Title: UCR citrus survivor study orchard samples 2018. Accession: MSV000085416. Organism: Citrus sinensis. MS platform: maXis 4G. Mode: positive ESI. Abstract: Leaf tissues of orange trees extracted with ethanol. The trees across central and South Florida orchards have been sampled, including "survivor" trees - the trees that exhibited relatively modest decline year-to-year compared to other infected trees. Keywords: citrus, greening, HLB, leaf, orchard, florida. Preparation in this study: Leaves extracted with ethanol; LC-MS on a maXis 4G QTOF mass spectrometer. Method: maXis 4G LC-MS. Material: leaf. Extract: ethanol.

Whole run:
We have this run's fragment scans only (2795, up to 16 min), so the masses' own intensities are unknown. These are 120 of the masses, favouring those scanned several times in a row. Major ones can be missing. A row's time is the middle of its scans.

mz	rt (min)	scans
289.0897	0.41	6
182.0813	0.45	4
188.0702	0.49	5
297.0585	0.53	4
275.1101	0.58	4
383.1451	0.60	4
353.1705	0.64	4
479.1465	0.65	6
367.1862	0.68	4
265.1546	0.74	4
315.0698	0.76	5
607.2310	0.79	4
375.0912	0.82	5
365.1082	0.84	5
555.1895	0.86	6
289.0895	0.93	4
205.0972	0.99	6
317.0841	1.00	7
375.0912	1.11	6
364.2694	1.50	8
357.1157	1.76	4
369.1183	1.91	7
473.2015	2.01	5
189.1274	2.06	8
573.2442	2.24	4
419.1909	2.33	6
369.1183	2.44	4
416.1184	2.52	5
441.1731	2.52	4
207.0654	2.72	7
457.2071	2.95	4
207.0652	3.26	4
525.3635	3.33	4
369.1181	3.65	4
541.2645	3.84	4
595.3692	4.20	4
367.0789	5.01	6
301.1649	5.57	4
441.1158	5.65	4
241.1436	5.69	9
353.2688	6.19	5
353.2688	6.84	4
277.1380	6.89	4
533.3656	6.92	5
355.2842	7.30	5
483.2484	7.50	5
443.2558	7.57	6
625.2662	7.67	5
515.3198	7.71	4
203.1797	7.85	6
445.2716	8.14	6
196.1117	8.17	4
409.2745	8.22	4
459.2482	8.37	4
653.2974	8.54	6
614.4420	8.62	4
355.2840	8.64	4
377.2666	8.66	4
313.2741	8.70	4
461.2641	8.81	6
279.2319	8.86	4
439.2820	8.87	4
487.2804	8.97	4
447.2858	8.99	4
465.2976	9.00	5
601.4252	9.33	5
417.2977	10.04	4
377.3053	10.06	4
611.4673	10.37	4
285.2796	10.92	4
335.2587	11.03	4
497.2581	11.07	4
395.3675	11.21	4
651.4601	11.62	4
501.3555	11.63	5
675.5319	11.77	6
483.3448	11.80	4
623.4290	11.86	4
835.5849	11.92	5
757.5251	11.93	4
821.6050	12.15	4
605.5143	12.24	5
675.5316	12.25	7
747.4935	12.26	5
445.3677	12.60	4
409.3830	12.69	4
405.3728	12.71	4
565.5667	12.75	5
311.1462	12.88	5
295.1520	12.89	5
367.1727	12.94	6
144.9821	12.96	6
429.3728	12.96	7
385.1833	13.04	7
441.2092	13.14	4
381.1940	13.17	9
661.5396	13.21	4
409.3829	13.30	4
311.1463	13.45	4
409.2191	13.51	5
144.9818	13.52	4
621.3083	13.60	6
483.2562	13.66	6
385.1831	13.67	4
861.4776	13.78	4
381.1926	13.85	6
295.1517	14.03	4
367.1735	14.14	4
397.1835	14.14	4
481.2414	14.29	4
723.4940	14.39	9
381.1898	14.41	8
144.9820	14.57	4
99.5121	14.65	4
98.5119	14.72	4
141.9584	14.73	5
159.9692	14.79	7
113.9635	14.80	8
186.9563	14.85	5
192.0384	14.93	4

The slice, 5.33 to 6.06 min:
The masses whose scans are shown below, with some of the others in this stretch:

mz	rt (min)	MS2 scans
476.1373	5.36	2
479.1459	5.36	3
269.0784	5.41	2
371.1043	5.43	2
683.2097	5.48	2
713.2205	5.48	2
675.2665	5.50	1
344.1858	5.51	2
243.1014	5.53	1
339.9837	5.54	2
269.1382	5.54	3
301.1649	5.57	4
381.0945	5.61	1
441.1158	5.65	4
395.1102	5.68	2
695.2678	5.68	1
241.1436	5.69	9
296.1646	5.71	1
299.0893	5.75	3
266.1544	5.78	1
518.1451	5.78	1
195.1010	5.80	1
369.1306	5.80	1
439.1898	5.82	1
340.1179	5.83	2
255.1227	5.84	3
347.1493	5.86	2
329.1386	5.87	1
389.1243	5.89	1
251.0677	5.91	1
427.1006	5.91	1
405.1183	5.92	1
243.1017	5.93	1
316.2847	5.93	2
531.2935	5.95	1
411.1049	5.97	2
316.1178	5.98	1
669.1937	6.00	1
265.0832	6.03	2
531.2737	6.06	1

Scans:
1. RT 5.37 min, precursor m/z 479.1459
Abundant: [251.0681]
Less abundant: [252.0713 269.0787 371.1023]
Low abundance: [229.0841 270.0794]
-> Ion formula C28H24NaO6+; adduct and structure open. Likely class: Coumarins and derivatives.
Peak formulas, by exact mass:
371.1023: C25H16NaO2+
269.0787: C14H14NaO4+
251.0681: C14H12NaO3+

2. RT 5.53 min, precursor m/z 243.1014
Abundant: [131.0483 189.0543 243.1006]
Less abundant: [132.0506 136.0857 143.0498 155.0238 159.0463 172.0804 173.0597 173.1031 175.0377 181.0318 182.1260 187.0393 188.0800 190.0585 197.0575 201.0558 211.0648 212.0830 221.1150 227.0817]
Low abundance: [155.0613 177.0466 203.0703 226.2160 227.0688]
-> Ion formula C15H15O3+; adduct and structure open.
Candidates, with the chance of each:
Auraptenol, C=C(C)C(O)Cc1c(OC)ccc2ccc(=O)oc12 as [M+H-H2O]+, p=0.07
Meranzin, COc1ccc2ccc(=O)oc2c1CC(O)C(C)(C)O as [M+H-2H2O]+, p=0.05
something else, p=0.88
Peak formulas, by exact mass:
243.1006: precursor
227.0688: C14H11O3+
203.0703: C12H11O3+
189.0543: C11H9O3+
187.0393: C11H7O3+
175.0377: C10H7O3+
173.0597: C11H9O2+
143.0498: C10H7O+
131.0483: C9H7O+

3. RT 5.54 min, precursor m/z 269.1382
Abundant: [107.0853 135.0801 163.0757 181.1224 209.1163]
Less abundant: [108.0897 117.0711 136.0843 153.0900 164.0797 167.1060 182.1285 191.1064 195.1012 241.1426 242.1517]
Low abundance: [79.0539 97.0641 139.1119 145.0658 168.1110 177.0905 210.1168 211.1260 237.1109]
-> Ion formula C14H21O5+; adduct and structure open.
Peak formulas, by exact mass:
241.1426: C13H21O4+
209.1163: C12H17O3+
195.1012: C11H15O3+
191.1064: C12H15O2+
181.1224: C11H17O2+
177.0905: C11H13O2+
167.1060: C10H15O2+
163.0757: C10H11O2+
153.0900: C9H13O2+
135.0801: C9H11O+
107.0853: C8H11+

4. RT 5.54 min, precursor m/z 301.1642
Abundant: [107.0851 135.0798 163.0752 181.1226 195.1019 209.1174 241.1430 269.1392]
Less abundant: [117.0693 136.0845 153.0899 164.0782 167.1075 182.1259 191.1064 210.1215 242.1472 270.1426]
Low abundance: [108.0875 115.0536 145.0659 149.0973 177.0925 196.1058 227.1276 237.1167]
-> Ion C15H25O6+, likely [M+H]+ of C15H24O6; structure open.
Peak formulas, by exact mass:
241.1430: C13H21O4+
227.1276: C12H19O4+
209.1174: C12H17O3+
195.1019: C11H15O3+
191.1064: C12H15O2+
181.1226: C11H17O2+
163.0752: C10H11O2+
153.0899: C9H13O2+
135.0798: C9H11O+
117.0693: C9H9+
107.0851: C8H11+

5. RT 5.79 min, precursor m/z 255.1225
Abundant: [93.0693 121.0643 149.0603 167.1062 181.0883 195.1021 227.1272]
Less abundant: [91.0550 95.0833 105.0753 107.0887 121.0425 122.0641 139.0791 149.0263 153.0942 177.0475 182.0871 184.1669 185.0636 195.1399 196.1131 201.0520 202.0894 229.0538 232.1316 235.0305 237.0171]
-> Best ion formula, uncertain: C13H19O5+.
Candidates for C13H18O5 [M+H]+, with the chance of each:
CCOC(=O)C(=O)C1CC(C)(C)C=C(OC)C1=O, p=0.20
COC(=O)CCc1cc(C)c(CCC(=O)OC)o1, p=0.05
CCOC(=O)C(=O)C1C(=O)C(OC)=CCC1(C)C, p=0.04
something else, p=0.71
Peak formulas, by exact mass:
227.1272: C12H19O4+
195.1021: C11H15O3+
167.1062: C10H15O2+
149.0603: C9H9O2+
121.0643: C8H9O+
93.0693: C7H9+
91.0550: C7H7+

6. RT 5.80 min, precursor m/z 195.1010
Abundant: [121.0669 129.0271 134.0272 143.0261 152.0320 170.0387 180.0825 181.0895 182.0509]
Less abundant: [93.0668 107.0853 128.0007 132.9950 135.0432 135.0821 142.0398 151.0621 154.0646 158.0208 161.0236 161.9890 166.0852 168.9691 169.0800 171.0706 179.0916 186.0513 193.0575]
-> Best ion formula, uncertain: C11H15O3+. A better scan would help confirm this. Much of the strong signal is not assigned to this ion.

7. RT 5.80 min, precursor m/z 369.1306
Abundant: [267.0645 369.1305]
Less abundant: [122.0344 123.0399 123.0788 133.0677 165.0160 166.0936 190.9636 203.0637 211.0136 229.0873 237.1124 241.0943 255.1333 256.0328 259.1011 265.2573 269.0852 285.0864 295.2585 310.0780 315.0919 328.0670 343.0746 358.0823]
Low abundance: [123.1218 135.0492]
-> Ion C19H22NaO6+, likely [M+Na]+ of C19H22O6; structure open.

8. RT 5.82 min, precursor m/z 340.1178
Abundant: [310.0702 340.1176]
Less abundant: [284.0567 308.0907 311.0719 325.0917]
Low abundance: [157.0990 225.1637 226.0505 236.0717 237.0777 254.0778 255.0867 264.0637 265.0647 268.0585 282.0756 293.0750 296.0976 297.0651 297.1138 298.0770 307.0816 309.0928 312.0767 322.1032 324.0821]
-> Best ion formula, uncertain: C19H18NO5+. A better scan would help confirm this.
Peak formulas, by exact mass:
340.1176: precursor
310.0702: C17H12NO5+
308.0907: C18H14NO4+
282.0756: C16H12NO4+

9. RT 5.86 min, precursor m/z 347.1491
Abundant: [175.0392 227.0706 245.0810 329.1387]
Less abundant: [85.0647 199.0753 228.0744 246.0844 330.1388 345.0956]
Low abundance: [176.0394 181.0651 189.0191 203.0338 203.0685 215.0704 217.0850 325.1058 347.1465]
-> Comes out with scan 7, and the two masses fit one molecule, C19H22O6, as [M+Na]+ there and [M+H]+ here. That would make the ion C19H23O6+.
Candidates for C19H22O6 [M+H]+, with the chance of each:
CC(C)CC(=O)OC1C(O)c2c(ccc3ccc(=O)oc23)OC1(C)C, p=0.47
CCC(C)C(=O)OC1C(O)c2c(ccc3ccc(=O)oc23)OC1(C)C, p=0.08
CC(C)CC(=O)OC1c2c(ccc3ccc(=O)oc23)OC(C)(C)C1O, p=0.03
something else, p=0.42
Peak formulas, by exact mass:
347.1465: precursor
329.1387: C19H21O5+
245.0810: C14H13O4+
227.0706: C14H11O3+
199.0753: C13H11O2+
175.0392: C10H7O3+
85.0647: C5H9O+

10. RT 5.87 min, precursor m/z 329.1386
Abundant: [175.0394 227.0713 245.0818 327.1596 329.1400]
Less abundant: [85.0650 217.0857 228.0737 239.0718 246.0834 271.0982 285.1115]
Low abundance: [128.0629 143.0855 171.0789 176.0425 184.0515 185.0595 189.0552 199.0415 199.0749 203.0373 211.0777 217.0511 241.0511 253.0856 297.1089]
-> Ion formula C19H21O5+; adduct and structure open. Another ion of the same compound would help confirm this.

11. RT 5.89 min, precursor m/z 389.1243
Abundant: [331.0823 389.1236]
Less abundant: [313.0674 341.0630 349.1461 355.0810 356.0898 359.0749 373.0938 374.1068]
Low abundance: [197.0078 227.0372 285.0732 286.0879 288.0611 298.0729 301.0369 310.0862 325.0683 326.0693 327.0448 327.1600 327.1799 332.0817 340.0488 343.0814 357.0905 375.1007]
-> Ion formula C20H21O8+; adduct and structure open. A better scan would help confirm this.

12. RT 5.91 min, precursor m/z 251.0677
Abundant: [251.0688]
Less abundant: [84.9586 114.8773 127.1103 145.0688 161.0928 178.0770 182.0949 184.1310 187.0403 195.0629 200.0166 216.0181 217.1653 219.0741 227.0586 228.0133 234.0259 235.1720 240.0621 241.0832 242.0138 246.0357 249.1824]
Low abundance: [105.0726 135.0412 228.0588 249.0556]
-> Ion formula C14H12NaO3+; adduct and structure open. Another ion of the same compound would help confirm this.

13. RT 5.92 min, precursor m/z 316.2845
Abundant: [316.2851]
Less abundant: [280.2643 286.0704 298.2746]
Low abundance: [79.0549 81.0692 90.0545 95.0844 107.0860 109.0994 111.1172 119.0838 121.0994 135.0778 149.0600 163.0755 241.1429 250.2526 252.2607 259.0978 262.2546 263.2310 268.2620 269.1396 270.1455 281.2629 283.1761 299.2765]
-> Ion formula C18H38NO3+; adduct and structure open.

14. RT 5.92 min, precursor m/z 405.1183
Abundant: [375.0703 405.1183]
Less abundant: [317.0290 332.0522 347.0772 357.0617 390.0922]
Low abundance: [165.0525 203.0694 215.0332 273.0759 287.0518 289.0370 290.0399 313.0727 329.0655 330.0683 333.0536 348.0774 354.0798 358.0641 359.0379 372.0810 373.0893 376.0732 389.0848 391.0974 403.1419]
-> Tentatively 5,7-Dihydroxy-3,6,8,3',4'-pentamethoxyflavone, COc1ccc(-c2oc3c(OC)c(O)c(OC)c(O)c3c(=O)c2OC)cc1OC or a related isomer (C20H20O9, [M+H]+).

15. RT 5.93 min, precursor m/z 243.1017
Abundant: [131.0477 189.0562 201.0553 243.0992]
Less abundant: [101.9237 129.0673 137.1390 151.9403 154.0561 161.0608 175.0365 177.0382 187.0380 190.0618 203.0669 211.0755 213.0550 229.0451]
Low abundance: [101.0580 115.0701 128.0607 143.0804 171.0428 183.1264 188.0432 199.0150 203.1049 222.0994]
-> Mass differences fit C3H6 to 201.0553, C4H8 to 187.0380.

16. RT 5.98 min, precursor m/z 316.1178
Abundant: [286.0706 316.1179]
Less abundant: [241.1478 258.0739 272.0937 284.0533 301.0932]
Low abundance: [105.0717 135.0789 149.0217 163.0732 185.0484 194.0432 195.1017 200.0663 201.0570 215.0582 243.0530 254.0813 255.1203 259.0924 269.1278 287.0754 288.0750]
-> Ion C17H18NO5+, likely [M+H]+ of C17H17NO5; structure open. A better scan would help confirm this.
Peak formulas, by exact mass:
316.1179: precursor
301.0932: C16H15NO5+•
286.0706: C15H12NO5+

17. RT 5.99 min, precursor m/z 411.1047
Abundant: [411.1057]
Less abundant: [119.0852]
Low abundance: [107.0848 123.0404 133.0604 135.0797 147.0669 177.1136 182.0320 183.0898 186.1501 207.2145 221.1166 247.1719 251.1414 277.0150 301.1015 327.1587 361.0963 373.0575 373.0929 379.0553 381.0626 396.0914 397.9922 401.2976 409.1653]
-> Best ion formula, uncertain: C20H20NaO8+. A better scan would help confirm this.
Peak formulas, by exact mass:
411.1057: precursor
135.0797: C9H11O+
123.0404: C5H8NaO2+
119.0852: C9H11+
107.0848: C8H11+

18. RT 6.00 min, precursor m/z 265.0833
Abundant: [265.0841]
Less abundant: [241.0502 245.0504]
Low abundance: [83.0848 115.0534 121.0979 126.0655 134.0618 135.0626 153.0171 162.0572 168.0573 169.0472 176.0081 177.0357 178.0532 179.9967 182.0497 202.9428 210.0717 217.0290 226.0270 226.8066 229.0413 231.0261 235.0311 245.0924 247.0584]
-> Ion formula C15H14NaO3+; adduct and structure open. Another ion of the same compound would help confirm this.

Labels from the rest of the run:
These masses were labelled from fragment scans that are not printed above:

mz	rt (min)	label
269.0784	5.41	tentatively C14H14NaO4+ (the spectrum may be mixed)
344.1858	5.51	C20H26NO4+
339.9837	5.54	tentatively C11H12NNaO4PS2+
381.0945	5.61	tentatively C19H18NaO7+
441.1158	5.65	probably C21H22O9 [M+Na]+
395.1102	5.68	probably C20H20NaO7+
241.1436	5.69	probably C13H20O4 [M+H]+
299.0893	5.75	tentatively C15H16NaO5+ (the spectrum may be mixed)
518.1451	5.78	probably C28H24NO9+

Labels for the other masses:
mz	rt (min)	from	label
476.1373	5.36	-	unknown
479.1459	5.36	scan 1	C28H24NaO6+
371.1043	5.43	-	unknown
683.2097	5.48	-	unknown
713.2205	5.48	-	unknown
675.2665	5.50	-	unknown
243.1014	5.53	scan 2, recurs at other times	C15H15O3+ (perhaps background, or a peak's tail)
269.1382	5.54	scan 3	C14H21O5+
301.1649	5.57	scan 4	probably C15H24O6 [M+H]+
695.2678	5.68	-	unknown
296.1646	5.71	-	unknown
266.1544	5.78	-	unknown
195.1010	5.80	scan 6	tentatively C11H15O3+ (the spectrum may be mixed)
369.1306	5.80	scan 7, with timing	probably [M+Na]+ of the molecule that gives 347.1493 (C19H22O6)
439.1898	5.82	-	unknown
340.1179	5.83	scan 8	tentatively C19H18NO5+
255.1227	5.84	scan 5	tentatively C13H19O5+
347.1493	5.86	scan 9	probably C19H22O6 [M+H]+
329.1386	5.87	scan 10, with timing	probably [M+H-H2O]+ of the molecule that gives 347.1493 (C19H22O6)
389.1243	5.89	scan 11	probably C20H21O8+
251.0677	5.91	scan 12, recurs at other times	probably C14H12NaO3+ (perhaps background, or a peak's tail)
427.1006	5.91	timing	probably [M+Na]+ of the molecule that gives 405.1183 (C20H20O9)
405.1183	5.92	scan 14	tentatively 5,7-Dihydroxy-3,6,8,3',4'-pentamethoxyflavone or an isomer, C20H20O9 [M+H]+
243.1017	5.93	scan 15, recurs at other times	unknown (perhaps background, or a peak's tail)
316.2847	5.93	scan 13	probably C18H38NO3+
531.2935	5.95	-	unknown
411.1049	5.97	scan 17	tentatively C20H20NaO8+
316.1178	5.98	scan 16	probably C17H17NO5 [M+H]+
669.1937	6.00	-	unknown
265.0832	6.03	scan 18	probably C15H14NaO3+
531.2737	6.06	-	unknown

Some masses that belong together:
- At 5.86 min, 3 masses probably come from one molecule, C19H22O6: 347.1493 [M+H]+, 369.1306 [M+Na]+ and 329.1386 [M+H-H2O]+.
- At 5.92 min, 2 masses probably come from one molecule, tentatively 5,7-Dihydroxy-3,6,8,3',4'-pentamethoxyflavone or an isomer (C20H20O9): 405.1183 [M+H]+ and 427.1006 [M+Na]+.